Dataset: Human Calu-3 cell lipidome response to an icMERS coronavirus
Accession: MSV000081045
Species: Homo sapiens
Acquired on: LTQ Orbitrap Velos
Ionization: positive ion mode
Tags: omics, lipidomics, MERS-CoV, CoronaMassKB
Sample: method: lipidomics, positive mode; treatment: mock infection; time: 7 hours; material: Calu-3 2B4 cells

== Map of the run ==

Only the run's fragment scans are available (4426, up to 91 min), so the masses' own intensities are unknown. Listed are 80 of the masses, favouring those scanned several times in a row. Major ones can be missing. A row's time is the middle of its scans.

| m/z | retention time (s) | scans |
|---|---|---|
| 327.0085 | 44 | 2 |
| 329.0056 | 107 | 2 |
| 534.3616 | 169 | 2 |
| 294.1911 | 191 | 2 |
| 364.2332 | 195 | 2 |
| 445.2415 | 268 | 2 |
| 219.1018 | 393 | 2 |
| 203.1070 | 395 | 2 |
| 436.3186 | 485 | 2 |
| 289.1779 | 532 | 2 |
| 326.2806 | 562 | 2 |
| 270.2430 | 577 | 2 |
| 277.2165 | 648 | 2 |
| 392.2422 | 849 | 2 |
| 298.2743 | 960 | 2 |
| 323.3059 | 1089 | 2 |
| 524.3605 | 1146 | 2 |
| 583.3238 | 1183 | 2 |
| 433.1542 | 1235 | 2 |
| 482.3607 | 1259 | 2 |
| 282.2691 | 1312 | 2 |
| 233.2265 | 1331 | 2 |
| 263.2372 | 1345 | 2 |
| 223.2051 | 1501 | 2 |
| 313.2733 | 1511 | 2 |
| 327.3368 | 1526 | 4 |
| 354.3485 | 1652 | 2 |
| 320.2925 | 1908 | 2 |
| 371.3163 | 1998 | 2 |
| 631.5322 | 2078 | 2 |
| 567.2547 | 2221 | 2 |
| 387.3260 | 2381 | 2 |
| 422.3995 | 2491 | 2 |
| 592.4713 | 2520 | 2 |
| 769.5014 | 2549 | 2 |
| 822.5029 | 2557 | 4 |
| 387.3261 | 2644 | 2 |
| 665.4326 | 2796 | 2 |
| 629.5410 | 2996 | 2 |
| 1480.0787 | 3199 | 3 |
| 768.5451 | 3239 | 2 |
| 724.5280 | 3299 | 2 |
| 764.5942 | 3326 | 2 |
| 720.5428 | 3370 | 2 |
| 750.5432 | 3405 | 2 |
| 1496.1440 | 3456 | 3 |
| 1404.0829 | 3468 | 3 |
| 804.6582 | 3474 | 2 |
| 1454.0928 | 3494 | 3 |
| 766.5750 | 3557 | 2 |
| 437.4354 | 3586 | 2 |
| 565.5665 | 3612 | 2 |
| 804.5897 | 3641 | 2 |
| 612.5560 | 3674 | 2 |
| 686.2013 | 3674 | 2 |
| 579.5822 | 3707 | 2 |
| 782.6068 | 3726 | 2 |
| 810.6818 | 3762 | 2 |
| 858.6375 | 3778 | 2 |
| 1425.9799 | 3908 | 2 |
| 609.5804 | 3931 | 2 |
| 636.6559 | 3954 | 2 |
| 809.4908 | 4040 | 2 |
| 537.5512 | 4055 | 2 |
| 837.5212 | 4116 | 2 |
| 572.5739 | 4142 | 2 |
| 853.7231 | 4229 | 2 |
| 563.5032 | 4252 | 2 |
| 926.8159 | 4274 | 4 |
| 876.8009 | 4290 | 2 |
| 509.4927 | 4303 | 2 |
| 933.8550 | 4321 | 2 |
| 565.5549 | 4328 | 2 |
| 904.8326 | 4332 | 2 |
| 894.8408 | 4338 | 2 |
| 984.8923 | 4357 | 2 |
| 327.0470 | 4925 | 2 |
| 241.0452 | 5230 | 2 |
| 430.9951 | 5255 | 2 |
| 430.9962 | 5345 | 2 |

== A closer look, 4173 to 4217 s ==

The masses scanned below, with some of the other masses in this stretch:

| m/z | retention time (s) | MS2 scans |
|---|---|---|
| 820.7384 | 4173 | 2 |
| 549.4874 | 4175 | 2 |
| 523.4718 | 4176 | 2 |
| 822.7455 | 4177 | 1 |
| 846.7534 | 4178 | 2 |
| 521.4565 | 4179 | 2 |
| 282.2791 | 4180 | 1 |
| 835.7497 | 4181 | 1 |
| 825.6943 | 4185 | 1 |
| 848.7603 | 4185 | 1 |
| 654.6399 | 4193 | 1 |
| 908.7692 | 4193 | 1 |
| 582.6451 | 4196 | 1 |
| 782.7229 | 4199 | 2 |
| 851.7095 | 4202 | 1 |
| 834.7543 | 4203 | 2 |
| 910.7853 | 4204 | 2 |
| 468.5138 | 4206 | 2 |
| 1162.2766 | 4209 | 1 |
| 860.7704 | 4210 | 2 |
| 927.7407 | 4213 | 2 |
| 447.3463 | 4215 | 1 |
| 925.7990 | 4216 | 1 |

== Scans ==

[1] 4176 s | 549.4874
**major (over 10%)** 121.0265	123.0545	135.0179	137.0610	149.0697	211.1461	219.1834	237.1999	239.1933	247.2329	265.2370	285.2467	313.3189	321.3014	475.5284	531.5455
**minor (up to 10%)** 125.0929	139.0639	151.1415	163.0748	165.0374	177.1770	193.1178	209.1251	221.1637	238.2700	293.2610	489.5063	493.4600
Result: Ion formula C35H65O4+; adduct and structure open. A better scan would help confirm this.

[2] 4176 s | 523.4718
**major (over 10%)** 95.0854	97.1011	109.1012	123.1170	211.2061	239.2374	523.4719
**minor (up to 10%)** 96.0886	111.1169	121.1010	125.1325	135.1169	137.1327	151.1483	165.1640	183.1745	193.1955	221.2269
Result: Ion formula C33H63O4+; adduct and structure open. Class: Glycerolipids.

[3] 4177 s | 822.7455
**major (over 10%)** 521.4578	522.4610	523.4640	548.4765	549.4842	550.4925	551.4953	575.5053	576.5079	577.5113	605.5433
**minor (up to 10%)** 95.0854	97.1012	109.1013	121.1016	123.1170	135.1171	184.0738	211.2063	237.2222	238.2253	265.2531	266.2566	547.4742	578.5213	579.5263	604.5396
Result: Ion formula probably C51H98NO6+. What was isolated is the M+2 isotope of that ion.

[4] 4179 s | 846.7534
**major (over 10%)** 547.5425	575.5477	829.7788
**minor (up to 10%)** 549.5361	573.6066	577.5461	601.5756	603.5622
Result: Ion formula C53H100NO6+; adduct and structure open. A better scan would help confirm this.

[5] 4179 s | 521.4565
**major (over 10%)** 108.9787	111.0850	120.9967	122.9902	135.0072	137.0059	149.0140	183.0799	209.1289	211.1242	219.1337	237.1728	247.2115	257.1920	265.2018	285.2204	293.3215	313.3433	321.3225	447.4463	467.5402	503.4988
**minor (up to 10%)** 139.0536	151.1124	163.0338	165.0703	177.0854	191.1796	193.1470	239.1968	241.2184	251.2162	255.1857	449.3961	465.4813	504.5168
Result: Ion formula C33H61O4+; adduct and structure open. A better scan would help confirm this.

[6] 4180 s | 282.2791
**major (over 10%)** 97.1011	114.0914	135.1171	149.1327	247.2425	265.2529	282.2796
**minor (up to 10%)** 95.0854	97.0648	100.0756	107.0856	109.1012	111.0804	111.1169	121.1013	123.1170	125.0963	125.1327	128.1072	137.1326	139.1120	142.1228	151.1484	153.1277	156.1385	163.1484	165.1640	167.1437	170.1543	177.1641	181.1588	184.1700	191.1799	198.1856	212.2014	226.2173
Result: Mass differences fit NH3 to 265.2529, H2O + NH3 to 247.2425. A weak lead: FA 18:1 amide, C18H35NO, [M+H]+.

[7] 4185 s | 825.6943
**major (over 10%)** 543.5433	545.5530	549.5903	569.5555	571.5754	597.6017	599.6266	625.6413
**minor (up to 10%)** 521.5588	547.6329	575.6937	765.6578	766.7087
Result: Ion formula C51H94NaO6+; adduct and structure open. A better scan would help confirm this.

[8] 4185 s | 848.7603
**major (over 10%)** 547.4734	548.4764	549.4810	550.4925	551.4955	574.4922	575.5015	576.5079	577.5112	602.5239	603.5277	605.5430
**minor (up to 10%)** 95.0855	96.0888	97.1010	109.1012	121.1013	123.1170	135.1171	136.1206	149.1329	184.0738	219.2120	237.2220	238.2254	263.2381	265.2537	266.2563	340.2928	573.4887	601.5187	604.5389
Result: Ion formula probably C53H100NO6+. What was isolated is the M+2 isotope of that ion.

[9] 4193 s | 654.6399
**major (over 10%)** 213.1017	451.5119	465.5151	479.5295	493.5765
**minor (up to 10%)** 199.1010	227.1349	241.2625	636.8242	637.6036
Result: Likely inorganic or metal-containing ion.

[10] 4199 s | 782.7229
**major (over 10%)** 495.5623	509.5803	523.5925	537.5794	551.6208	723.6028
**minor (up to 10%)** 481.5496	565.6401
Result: Ion formula probably C48H96NO6+. A better scan would help confirm this.

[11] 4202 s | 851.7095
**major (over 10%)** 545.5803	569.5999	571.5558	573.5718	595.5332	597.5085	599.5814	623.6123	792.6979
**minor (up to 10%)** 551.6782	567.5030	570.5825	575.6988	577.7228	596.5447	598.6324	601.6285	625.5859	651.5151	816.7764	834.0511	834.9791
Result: Ion formula C53H96NaO6+; adduct and structure open. A better scan would help confirm this.

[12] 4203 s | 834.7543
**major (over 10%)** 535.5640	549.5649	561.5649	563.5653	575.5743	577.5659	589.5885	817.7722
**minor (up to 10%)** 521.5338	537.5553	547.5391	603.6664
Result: Ion formula C52H100NO6+; adduct and structure open. A better scan would help confirm this.

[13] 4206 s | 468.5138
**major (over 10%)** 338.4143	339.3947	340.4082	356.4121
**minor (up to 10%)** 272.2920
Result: Ion formula C31H66NO+; adduct and structure open. A better scan would help confirm this. Much of the strong signal is not assigned to this ion.

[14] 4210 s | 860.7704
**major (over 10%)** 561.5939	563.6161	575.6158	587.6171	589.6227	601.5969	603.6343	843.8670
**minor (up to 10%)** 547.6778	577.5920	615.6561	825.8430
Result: Ion formula probably C54H102NO6+.

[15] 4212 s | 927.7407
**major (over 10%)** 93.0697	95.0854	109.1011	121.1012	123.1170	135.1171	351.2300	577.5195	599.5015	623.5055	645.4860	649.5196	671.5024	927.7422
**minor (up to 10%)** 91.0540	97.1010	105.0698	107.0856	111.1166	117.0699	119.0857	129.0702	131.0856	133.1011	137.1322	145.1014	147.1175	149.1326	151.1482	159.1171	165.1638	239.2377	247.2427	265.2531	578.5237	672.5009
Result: Ion formula probably C59H100NaO6+.

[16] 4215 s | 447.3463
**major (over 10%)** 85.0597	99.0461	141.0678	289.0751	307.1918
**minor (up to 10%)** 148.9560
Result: Ion formula probably C28H47O4+. A better scan would help confirm this. Much of the strong signal is not assigned to this ion.

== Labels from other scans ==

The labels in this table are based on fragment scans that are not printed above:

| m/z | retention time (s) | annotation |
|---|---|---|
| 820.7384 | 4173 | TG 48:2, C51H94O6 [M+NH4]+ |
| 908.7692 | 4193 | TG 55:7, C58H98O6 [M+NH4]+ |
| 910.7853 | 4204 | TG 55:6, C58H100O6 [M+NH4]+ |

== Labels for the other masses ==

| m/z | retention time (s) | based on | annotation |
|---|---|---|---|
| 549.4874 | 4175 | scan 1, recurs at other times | probably C35H65O4+ (perhaps background, or a peak's tail) |
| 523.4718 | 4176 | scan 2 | C33H63O4+ |
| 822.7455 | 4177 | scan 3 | perhaps an isotope peak of C51H98NO6+ |
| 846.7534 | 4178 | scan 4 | probably C53H100NO6+ |
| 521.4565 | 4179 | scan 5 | probably C33H61O4+ |
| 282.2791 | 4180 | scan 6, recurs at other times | tentatively FA 18:1 amide, C18H35NO [M+H]+, usually a lab contaminant (perhaps background, or a peak's tail) |
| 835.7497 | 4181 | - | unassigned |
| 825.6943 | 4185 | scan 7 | probably C51H94NaO6+ |
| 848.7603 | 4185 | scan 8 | perhaps an isotope peak of C53H100NO6+ |
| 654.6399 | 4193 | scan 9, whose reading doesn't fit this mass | unassigned |
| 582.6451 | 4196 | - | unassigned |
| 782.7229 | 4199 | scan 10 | tentatively C48H96NO6+ |
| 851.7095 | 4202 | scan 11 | probably C53H96NaO6+ |
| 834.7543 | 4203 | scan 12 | probably C52H100NO6+ |
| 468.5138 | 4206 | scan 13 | probably C31H66NO+ (the spectrum may be mixed) |
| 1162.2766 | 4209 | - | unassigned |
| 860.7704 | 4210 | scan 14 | tentatively C54H102NO6+ |
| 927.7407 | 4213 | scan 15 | tentatively C59H100NaO6+ |
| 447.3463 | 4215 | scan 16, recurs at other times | tentatively C28H47O4+ (the spectrum may be mixed) (perhaps background, or a peak's tail) |
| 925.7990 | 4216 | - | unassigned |